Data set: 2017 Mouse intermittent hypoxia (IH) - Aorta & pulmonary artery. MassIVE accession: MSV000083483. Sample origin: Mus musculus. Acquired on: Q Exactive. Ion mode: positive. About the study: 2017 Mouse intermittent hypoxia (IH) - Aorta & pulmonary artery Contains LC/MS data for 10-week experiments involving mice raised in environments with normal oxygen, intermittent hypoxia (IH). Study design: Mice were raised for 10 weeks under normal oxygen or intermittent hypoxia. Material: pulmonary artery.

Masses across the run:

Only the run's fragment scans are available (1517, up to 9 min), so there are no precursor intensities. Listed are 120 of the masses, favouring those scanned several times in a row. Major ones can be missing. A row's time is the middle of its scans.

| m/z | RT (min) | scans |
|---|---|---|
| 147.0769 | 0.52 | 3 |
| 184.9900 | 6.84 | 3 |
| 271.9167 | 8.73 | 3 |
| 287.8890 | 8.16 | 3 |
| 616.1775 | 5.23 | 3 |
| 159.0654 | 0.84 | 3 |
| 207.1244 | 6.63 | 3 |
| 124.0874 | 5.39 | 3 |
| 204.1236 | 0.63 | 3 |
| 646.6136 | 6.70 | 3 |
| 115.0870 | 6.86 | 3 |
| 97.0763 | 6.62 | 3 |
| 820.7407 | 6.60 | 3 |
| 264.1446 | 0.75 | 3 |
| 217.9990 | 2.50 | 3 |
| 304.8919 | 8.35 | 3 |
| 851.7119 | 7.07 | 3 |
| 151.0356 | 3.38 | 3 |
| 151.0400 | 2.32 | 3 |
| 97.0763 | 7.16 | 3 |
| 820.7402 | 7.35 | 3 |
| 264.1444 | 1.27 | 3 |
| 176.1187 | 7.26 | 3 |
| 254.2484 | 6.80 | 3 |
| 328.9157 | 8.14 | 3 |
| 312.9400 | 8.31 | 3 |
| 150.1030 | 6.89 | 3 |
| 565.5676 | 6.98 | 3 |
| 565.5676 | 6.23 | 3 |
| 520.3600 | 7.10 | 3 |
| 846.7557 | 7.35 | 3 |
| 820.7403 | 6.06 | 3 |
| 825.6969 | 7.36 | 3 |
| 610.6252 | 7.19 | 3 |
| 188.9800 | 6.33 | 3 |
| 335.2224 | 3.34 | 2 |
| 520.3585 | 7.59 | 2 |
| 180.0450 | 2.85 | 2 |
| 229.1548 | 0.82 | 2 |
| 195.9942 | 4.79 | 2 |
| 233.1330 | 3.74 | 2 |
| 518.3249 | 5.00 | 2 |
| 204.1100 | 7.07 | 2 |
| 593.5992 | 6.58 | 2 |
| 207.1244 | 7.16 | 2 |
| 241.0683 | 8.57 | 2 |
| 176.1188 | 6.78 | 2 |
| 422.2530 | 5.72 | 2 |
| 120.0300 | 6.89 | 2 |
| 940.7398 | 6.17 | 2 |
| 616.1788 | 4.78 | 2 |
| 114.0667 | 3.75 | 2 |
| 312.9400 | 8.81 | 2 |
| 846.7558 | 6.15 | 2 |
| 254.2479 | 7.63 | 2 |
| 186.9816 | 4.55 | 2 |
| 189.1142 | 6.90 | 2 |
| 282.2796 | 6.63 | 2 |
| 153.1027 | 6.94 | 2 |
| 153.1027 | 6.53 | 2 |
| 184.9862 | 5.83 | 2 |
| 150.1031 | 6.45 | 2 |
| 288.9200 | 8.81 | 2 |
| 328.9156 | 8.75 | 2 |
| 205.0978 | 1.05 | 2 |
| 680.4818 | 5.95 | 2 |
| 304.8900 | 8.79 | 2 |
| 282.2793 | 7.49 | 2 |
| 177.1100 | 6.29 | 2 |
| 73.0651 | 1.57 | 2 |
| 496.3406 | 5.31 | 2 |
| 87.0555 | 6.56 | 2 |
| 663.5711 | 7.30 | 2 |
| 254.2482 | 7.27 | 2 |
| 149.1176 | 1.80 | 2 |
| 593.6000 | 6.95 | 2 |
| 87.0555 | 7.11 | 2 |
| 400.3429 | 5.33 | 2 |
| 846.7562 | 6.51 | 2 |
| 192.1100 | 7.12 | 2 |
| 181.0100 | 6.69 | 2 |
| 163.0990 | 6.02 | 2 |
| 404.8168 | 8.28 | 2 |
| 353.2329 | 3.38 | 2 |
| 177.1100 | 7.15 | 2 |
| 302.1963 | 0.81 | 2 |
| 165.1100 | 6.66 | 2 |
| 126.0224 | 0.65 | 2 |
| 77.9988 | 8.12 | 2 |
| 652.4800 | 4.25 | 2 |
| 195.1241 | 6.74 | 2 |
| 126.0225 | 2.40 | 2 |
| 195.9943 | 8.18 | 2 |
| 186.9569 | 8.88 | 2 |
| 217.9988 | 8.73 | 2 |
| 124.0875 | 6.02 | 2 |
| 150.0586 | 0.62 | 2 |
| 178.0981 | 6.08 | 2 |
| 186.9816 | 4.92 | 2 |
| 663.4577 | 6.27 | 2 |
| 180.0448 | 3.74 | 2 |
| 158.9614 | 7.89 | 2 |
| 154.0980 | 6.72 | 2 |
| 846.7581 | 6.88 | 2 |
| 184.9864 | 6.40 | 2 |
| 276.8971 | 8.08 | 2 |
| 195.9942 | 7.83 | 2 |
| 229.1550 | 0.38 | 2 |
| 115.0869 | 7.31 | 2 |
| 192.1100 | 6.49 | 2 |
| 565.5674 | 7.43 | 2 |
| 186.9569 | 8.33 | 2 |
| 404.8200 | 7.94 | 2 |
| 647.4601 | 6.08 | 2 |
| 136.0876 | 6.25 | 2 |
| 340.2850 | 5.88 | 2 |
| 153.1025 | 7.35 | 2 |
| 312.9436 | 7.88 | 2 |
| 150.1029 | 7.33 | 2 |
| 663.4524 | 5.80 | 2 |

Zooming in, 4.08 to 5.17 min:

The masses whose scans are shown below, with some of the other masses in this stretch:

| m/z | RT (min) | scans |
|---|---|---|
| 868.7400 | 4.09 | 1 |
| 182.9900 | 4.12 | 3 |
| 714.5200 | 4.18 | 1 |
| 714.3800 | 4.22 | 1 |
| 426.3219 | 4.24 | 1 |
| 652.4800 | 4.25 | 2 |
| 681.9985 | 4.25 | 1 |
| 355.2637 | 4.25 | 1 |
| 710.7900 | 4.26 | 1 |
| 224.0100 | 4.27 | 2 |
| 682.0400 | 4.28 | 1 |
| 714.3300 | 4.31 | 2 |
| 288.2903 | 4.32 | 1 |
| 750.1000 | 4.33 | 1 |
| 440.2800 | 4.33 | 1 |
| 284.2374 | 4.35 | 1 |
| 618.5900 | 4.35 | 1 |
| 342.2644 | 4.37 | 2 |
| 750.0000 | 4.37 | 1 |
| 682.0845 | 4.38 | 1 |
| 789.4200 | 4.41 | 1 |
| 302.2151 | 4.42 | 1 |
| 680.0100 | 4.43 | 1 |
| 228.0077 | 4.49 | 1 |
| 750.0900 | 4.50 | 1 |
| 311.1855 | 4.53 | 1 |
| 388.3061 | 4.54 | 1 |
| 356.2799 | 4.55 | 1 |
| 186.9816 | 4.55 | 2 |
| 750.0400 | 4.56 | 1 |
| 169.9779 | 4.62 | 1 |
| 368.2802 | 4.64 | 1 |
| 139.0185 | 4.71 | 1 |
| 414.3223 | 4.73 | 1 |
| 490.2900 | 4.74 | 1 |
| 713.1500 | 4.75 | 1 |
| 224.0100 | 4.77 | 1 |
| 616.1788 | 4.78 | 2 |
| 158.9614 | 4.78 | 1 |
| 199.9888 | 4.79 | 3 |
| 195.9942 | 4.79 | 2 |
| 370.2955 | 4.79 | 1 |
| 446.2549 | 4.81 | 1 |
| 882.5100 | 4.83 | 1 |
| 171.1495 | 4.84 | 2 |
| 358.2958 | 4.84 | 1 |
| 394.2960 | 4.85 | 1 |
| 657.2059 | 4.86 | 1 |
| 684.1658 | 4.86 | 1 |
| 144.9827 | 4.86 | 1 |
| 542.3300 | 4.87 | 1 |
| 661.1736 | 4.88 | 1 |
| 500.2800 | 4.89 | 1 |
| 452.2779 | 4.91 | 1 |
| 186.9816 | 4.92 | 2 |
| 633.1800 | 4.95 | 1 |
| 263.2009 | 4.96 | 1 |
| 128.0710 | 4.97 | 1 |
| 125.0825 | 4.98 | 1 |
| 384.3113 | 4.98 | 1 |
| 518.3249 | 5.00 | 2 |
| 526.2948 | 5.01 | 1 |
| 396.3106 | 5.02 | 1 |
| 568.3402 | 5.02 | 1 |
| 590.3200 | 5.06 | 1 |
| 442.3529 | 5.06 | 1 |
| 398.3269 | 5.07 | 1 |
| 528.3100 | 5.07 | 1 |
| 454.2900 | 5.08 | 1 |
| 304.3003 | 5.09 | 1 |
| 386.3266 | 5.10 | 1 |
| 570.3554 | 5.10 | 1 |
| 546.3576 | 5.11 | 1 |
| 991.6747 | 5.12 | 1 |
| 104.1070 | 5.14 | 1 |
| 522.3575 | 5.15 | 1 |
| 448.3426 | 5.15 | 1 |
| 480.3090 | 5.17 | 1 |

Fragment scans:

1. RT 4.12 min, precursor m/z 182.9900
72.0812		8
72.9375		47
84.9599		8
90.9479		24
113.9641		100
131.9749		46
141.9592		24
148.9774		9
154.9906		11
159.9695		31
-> Likely inorganic or metal-containing ion.

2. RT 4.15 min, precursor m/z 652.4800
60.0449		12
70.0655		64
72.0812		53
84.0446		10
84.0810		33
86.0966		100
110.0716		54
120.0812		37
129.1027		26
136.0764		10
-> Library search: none. Candidate ion formulas, none certain: C38H62N5O4+, score 0.09. By mass alone: 136.0764 C8H10NO+, 129.1027 C6H13N2O+, 120.0812 C8H10N+, 110.0716 C5H8N3+, 86.0966 C5H12N+, 84.0810 C5H10N+, 84.0446 C4H6NO+, 72.0812 C4H10N+, 70.0655 C4H8N+, 60.0449 C2H6NO+. Commonly read as 120.0812 (phenylalanine immonium), 110.0716 (histidine immonium), 86.0966 (leucine or isoleucine immonium), though other structures fit.

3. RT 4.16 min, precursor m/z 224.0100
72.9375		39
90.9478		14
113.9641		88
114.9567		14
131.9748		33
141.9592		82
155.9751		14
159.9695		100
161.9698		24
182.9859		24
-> Likely inorganic or metal-containing ion.

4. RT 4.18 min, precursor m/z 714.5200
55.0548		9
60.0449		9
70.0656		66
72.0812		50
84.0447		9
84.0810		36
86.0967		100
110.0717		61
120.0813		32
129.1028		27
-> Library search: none. Formula: undetermined. By mass alone: 129.1028 C6H13N2O+, 120.0813 C8H10N+, 110.0717 C5H8N3+, 86.0967 C5H12N+, 84.0810 C5H10N+, 84.0447 C4H6NO+, 72.0812 C4H10N+, 70.0656 C4H8N+, 60.0449 C2H6NO+, 55.0548 C4H7+. Commonly read as 120.0813 (phenylalanine immonium), 110.0717 (histidine immonium), 86.0967 (leucine or isoleucine immonium), though other structures fit.

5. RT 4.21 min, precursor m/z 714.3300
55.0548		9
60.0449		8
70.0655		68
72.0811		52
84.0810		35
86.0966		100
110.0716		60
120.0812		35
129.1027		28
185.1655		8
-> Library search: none. Candidate ion formulas, none certain: C29H52N3O17+, score 0.19. By mass alone: 129.1027 C6H13N2O+, 120.0812 C8H10N+, 110.0716 C5H8N3+, 86.0966 C5H12N+, 84.0810 C5H10N+, 72.0811 C4H10N+, 70.0655 C4H8N+, 60.0449 C2H6NO+, 55.0548 C4H7+. Commonly read as 120.0812 (phenylalanine immonium), 110.0716 (histidine immonium), 86.0966 (leucine or isoleucine immonium), though other structures fit.

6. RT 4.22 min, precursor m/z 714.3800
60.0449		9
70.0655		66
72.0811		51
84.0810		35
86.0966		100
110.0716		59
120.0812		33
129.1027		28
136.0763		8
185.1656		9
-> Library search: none. Formula: undetermined. By mass alone: 136.0763 C8H10NO+, 129.1027 C6H13N2O+, 120.0812 C8H10N+, 110.0716 C5H8N3+, 86.0966 C5H12N+, 84.0810 C5H10N+, 72.0811 C4H10N+, 70.0655 C4H8N+, 60.0449 C2H6NO+. Commonly read as 120.0812 (phenylalanine immonium), 110.0716 (histidine immonium), 86.0966 (leucine or isoleucine immonium), though other structures fit.

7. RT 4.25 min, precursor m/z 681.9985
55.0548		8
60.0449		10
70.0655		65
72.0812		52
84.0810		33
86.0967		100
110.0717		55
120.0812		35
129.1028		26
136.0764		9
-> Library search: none. Formula: undetermined. By mass alone: 136.0764 C8H10NO+, 129.1028 C6H13N2O+, 120.0812 C8H10N+, 110.0717 C5H8N3+, 86.0967 C5H12N+, 84.0810 C5H10N+, 72.0812 C4H10N+, 70.0655 C4H8N+, 60.0449 C2H6NO+, 55.0548 C4H7+. Commonly read as 120.0812 (phenylalanine immonium), 110.0717 (histidine immonium), 86.0967 (leucine or isoleucine immonium), though other structures fit.

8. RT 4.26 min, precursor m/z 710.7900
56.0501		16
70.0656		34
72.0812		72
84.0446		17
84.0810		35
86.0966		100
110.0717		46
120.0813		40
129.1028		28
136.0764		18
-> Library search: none. Formula: undetermined. By mass alone: 136.0764 C8H10NO+, 129.1028 C6H13N2O+, 120.0813 C8H10N+, 110.0717 C5H8N3+, 86.0966 C5H12N+, 84.0810 C5H10N+, 84.0446 C4H6NO+, 72.0812 C4H10N+, 70.0656 C4H8N+, 56.0501 C3H6N+. Commonly read as 136.0764 (tyrosine immonium), 120.0813 (phenylalanine immonium), 110.0717 (histidine immonium), though other structures fit.

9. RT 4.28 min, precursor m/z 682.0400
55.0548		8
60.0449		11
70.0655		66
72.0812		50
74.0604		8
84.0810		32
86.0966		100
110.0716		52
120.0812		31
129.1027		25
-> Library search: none. Formula: undetermined. By mass alone: 129.1027 C6H13N2O+, 120.0812 C8H10N+, 110.0716 C5H8N3+, 86.0966 C5H12N+, 84.0810 C5H10N+, 74.0604 C3H8NO+, 72.0812 C4H10N+, 70.0655 C4H8N+, 60.0449 C2H6NO+, 55.0548 C4H7+. Commonly read as 120.0812 (phenylalanine immonium), 110.0716 (histidine immonium), 86.0966 (leucine or isoleucine immonium), though other structures fit.

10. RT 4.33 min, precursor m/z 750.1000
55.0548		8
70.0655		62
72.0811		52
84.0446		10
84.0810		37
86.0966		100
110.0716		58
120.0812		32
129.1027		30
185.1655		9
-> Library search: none. Formula: undetermined. By mass alone: 129.1027 C6H13N2O+, 120.0812 C8H10N+, 110.0716 C5H8N3+, 86.0966 C5H12N+, 84.0810 C5H10N+, 84.0446 C4H6NO+, 72.0811 C4H10N+, 70.0655 C4H8N+, 55.0548 C4H7+. Commonly read as 120.0812 (phenylalanine immonium), 110.0716 (histidine immonium), 86.0966 (leucine or isoleucine immonium), though other structures fit.

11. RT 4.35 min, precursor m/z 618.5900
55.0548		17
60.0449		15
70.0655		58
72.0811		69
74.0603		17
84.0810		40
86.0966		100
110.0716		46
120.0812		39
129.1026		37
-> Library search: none. Formula: undetermined. By mass alone: 129.1026 C6H13N2O+, 120.0812 C8H10N+, 110.0716 C5H8N3+, 86.0966 C5H12N+, 84.0810 C5H10N+, 74.0603 C3H8NO+, 72.0811 C4H10N+, 70.0655 C4H8N+, 60.0449 C2H6NO+, 55.0548 C4H7+. Commonly read as 120.0812 (phenylalanine immonium), 110.0716 (histidine immonium), 86.0966 (leucine or isoleucine immonium), though other structures fit.

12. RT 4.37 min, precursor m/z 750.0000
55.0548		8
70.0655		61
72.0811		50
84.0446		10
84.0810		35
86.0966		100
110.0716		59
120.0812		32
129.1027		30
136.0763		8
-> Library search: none. Formula: undetermined. By mass alone: 136.0763 C8H10NO+, 129.1027 C6H13N2O+, 120.0812 C8H10N+, 110.0716 C5H8N3+, 86.0966 C5H12N+, 84.0810 C5H10N+, 84.0446 C4H6NO+, 72.0811 C4H10N+, 70.0655 C4H8N+, 55.0548 C4H7+. Commonly read as 120.0812 (phenylalanine immonium), 110.0716 (histidine immonium), 86.0966 (leucine or isoleucine immonium), though other structures fit.

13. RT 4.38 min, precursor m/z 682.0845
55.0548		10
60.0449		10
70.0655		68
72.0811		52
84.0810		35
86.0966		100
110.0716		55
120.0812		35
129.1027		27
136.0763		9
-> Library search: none. Formula: undetermined. By mass alone: 136.0763 C8H10NO+, 129.1027 C6H13N2O+, 120.0812 C8H10N+, 110.0716 C5H8N3+, 86.0966 C5H12N+, 84.0810 C5H10N+, 72.0811 C4H10N+, 70.0655 C4H8N+, 60.0449 C2H6NO+, 55.0548 C4H7+. Commonly read as 120.0812 (phenylalanine immonium), 110.0716 (histidine immonium), 86.0966 (leucine or isoleucine immonium), though other structures fit.

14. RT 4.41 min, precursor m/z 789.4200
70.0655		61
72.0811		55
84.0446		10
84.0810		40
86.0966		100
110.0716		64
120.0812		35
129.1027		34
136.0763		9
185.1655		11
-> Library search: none. Formula: undetermined. By mass alone: 136.0763 C8H10NO+, 129.1027 C6H13N2O+, 120.0812 C8H10N+, 110.0716 C5H8N3+, 86.0966 C5H12N+, 84.0810 C5H10N+, 84.0446 C4H6NO+, 72.0811 C4H10N+, 70.0655 C4H8N+. Commonly read as 120.0812 (phenylalanine immonium), 110.0716 (histidine immonium), 84.0810 (lysine or pipecolate immonium), though other structures fit.

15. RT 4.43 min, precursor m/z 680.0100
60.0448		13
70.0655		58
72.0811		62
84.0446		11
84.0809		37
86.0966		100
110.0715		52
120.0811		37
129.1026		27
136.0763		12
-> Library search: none. Formula: undetermined. By mass alone: 136.0763 C8H10NO+, 129.1026 C6H13N2O+, 120.0811 C8H10N+, 110.0715 C5H8N3+, 86.0966 C5H12N+, 84.0809 C5H10N+, 84.0446 C4H6NO+, 72.0811 C4H10N+, 70.0655 C4H8N+, 60.0448 C2H6NO+. Commonly read as 120.0811 (phenylalanine immonium), 110.0715 (histidine immonium), 86.0966 (leucine or isoleucine immonium), though other structures fit.

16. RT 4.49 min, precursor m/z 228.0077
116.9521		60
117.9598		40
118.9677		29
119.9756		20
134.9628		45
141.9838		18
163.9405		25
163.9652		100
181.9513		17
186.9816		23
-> Likely inorganic or metal-containing ion.

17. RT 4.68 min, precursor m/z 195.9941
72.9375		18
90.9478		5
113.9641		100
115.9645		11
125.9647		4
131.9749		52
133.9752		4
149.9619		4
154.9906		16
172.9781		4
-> Likely inorganic or metal-containing ion.

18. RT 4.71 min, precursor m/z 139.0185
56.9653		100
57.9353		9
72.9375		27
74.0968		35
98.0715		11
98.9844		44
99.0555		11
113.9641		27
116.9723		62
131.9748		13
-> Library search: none. Formula: undetermined.

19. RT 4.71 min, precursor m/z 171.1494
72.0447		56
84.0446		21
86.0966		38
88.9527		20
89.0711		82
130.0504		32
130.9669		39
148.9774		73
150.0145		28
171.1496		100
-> The ion is C9H19N2O+.

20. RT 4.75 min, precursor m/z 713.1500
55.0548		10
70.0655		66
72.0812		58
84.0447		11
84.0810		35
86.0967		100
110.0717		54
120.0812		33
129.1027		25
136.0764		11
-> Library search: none. Formula: undetermined. By mass alone: 136.0764 C8H10NO+, 129.1027 C6H13N2O+, 120.0812 C8H10N+, 110.0717 C5H8N3+, 86.0967 C5H12N+, 84.0810 C5H10N+, 84.0447 C4H6NO+, 72.0812 C4H10N+, 70.0655 C4H8N+, 55.0548 C4H7+. Commonly read as 120.0812 (phenylalanine immonium), 110.0717 (histidine immonium), 86.0967 (leucine or isoleucine immonium), though other structures fit.

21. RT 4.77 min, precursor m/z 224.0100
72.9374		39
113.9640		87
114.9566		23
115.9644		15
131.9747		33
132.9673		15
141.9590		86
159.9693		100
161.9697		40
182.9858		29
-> Likely inorganic or metal-containing ion.

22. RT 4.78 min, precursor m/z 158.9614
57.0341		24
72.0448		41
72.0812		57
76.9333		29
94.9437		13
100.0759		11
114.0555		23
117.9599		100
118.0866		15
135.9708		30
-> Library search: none. Formula: undetermined.

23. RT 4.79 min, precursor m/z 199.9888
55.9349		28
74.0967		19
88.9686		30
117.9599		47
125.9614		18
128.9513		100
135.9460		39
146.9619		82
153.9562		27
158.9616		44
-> Likely inorganic or metal-containing ion.

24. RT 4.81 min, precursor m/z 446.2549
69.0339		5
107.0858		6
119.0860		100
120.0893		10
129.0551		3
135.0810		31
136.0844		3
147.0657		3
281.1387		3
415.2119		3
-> C25H36NO6+; most likely C25H32O6 as [M+NH4]+. No structure assigned.
Candidates for C25H32O6 [M+NH4]+, with the chance of each:
Cc1ccc(C2OC(C(O)CO)C3OC(c4ccc(C)c(C)c4)OC(C)C3O2)cc1C, p=0.13
Cc1ccc(C2OC3COC(c4ccc(C(C)C)cc4)OC3C(C(O)CO)O2)cc1C, p=0.09
Cc1ccc(C2OCC3OC(c4ccc(C(C)C)cc4)OC(C(O)CO)C3O2)cc1C, p=0.05
none of these, p=0.73
Assigned peaks:
135.0810 C9H11O+
119.0860 C9H11+
107.0858 C8H11+
69.0339 C4H5O+

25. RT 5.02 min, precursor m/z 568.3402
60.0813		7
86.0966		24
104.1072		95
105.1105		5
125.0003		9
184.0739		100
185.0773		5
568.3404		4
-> LPC 22:6, C30H50NO7P, [M+H]+; lysophosphatidylcholine by its class-specific fragments. The chain is known only by its carbons and double bonds.
Assigned peaks:
568.3404 precursor
184.0739 C5H15NO4P+
125.0003 C2H6O4P+
104.1072 C5H14NO+
86.0966 C5H12N+
60.0813 C3H10N+

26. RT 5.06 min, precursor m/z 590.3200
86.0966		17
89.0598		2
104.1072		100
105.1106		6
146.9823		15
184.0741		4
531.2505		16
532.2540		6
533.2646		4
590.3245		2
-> Comes out with scan 25, and the two masses fit one molecule, C30H50NO7P, as [M+H]+ there and [M+Na]+ here. A weak lead: LPC 22:6, C30H50NO7P, [M+Na]+.
Assigned peaks:
590.3245 precursor
533.2646 C27H43NaO7P+ loss of C3H7N
531.2505 C27H41NaO7P+ loss of C3H9N
146.9823 C2H5NaO4P+
104.1072 C5H14NO+
86.0966 C5H12N+

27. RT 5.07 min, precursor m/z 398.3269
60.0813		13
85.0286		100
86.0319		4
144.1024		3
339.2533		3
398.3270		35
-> The ion is C23H44NO4+. Likely class: Fatty Acyls.
Assigned peaks:
398.3270 precursor
85.0286 C4H5O2+
60.0813 C3H10N+

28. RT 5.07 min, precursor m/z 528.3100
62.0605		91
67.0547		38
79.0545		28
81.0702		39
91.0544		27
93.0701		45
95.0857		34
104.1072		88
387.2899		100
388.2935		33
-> The ion is C27H47NO7P+. Likely class: Glycerophospholipids.
Assigned peaks:
387.2899 C25H39O3+ loss of C2H8NO4P
104.1072 C5H14NO+
95.0857 C7H11+
93.0701 C7H9+
91.0544 C7H7+
81.0702 C6H9+
79.0545 C6H7+
67.0547 C5H7+
62.0605 C2H8NO+

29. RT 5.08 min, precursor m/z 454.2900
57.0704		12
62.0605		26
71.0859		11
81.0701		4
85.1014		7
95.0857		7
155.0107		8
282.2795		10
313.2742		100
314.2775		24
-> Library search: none. Candidate ion formulas, none certain: C23H40N3O6+, score 0.17. By mass alone: 95.0857 C7H11+, 85.1014 C6H13+, 71.0859 C5H11+, 62.0605 C2H8NO+, 57.0704 C4H9+.

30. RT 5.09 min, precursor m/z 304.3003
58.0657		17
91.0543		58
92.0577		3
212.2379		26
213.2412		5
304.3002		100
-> [M]+ of C21H38N: Benzododecinium, CCCCCCCCCCCC[N+](C)(C)Cc1ccccc1, or an isomer much like it. Likely class: Benzene and substituted derivatives.
Assigned peaks:
304.3002 precursor
212.2379 C14H30N+ loss of C7H8
91.0543 C7H7+
58.0657 C3H8N+

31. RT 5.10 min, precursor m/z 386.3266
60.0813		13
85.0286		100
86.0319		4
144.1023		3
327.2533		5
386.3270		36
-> CAR 15:0, C22H43NO4, [M+H]+; acylcarnitine by its class-specific fragments. Branching and the place of the chain on the backbone are not determined.
Assigned peaks:
386.3270 precursor
327.2533 C19H35O4+ loss of C3H9N
85.0286 C4H5O2+
60.0813 C3H10N+

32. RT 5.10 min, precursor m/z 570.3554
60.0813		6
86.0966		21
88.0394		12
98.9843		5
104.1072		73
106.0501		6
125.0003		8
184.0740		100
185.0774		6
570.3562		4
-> Level 3: LPC 22:5 | C30H52NO7P | [M+H]+. Double-bond position and branching are not determined.
Assigned peaks:
570.3562 precursor
184.0740 C5H15NO4P+
125.0003 C2H6O4P+
106.0501 C3H8NO3+
104.1072 C5H14NO+
98.9843 H4O4P+
88.0394 C3H6NO2+
86.0966 C5H12N+
60.0813 C3H10N+

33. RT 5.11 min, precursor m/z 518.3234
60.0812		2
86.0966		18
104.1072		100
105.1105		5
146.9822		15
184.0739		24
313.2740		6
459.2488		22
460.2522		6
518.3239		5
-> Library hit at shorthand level: LPC 16:0 | C24H50NO7P | [M+Na]+. The spectrum gives chain length, not branching or attachment site. Class: lysophosphatidylcholine.
Assigned peaks:
518.3239 precursor
459.2488 C21H41NaO7P+ loss of C3H9N
313.2740 C19H37O3+
146.9822 C2H5NaO4P+
104.1072 C5H14NO+
86.0966 C5H12N+
60.0812 C3H10N+

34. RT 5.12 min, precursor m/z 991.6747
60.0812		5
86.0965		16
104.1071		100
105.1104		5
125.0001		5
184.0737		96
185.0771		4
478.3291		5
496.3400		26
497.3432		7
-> The ion is C48H101N2O14P2+. Likely class: Glycerophospholipids.
Assigned peaks:
496.3400 C24H51NO7P+
478.3291 C24H49NO6P+
184.0737 C5H15NO4P+
125.0001 C2H6O4P+
104.1071 C5H14NO+
86.0965 C5H12N+
60.0812 C3H10N+

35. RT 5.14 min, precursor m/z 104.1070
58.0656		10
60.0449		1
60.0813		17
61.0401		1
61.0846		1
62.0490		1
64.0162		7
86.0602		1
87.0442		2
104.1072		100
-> The ion is C5H14NO+. Likely class: Organonitrogen compounds. May be an in-source fragment.
Assigned peaks:
104.1072 precursor
60.0813 C3H10N+ loss of C2H4O
60.0449 C2H6NO+ loss of C3H8
58.0656 C3H8N+ loss of C2H6O

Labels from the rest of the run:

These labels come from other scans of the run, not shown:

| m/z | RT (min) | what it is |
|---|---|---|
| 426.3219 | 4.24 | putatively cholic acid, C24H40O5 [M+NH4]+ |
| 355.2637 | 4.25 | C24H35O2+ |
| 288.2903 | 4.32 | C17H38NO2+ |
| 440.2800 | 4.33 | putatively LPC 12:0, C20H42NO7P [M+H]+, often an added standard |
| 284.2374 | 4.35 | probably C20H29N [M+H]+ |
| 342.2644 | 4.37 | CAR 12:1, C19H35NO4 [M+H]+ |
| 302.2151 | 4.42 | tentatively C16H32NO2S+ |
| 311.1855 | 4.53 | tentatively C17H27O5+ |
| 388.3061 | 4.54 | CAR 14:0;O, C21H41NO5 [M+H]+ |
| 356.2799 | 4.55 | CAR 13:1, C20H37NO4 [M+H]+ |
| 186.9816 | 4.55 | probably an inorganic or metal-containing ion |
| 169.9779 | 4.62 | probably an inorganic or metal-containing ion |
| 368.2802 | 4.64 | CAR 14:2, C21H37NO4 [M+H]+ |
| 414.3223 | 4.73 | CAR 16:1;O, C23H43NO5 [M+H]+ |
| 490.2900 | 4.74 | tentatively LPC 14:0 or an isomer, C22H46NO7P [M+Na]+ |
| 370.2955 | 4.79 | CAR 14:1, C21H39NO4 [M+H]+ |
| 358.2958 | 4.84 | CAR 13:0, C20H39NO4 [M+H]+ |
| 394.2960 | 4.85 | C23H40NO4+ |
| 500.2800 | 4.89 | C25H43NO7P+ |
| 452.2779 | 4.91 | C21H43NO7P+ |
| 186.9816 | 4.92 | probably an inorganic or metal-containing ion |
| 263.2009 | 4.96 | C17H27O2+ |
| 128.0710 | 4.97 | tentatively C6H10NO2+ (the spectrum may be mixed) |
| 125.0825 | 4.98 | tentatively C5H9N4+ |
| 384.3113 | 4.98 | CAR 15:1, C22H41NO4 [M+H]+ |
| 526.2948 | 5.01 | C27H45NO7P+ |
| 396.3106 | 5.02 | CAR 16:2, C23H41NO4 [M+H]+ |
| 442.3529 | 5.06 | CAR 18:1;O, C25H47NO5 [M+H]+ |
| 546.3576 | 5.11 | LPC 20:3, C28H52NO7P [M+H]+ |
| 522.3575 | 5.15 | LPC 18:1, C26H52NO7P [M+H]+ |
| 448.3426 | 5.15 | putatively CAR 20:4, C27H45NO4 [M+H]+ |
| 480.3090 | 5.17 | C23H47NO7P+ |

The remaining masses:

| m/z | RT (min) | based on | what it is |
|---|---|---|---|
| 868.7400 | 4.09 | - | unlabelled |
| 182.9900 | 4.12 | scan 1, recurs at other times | probably an inorganic or metal-containing ion (perhaps background, or a peak's tail) |
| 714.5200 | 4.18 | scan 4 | unlabelled |
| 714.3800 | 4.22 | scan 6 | unlabelled |
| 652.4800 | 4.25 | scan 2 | unlabelled |
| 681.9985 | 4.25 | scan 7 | unlabelled |
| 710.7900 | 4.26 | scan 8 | unlabelled |
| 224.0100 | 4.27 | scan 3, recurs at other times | probably an inorganic or metal-containing ion (perhaps background, or a peak's tail) |
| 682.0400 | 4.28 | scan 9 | unlabelled |
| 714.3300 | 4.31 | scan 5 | unlabelled |
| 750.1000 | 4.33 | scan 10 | unlabelled |
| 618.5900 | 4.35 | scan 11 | unlabelled |
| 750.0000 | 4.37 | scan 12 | unlabelled |
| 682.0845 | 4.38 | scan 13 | unlabelled |
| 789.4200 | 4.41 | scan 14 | unlabelled |
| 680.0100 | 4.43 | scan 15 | unlabelled |
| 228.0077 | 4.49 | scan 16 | probably an inorganic or metal-containing ion |
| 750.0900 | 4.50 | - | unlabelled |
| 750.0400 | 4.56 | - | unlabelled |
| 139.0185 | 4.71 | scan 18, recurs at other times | unlabelled (perhaps background, or a peak's tail) |
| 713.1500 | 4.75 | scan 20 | unlabelled |
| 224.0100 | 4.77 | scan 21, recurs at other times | probably an inorganic or metal-containing ion (perhaps background, or a peak's tail) |
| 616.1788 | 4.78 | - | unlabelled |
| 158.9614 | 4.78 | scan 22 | unlabelled |
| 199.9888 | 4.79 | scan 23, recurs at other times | probably an inorganic or metal-containing ion (perhaps background, or a peak's tail) |
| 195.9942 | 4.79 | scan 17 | probably an inorganic or metal-containing ion |
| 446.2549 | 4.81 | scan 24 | probably C25H32O6 [M+NH4]+ |
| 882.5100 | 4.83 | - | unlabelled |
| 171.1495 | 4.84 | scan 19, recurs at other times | probably C9H19N2O+ (perhaps background, or a peak's tail) |
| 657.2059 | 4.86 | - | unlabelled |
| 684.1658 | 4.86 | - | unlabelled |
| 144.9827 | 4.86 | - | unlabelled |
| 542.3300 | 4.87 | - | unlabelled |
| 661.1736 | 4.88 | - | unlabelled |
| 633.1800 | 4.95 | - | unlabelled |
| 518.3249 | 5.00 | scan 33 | putatively LPC 16:0, C24H50NO7P [M+Na]+ |
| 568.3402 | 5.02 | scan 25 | LPC 22:6, C30H50NO7P [M+H]+ |
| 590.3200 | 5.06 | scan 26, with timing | probably [M+Na]+ of the molecule that gives 568.3402 (LPC 22:6) |
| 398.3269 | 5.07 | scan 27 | C23H44NO4+ |
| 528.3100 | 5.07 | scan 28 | C27H47NO7P+ |
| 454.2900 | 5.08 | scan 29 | unlabelled |
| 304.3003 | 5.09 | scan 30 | Benzododecinium or an isomer, C21H38N [M]+, usually a lab contaminant |
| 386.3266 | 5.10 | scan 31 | CAR 15:0, C22H43NO4 [M+H]+ |
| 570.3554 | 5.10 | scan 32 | LPC 22:5, C30H52NO7P [M+H]+ |
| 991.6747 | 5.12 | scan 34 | C48H101N2O14P2+ |
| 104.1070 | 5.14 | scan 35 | C5H14NO+ |

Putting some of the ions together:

- At 5.02 min, 2 masses probably come from one molecule, LPC 22:6 (C30H50NO7P): 568.3402 [M+H]+ and 590.3200 [M+Na]+.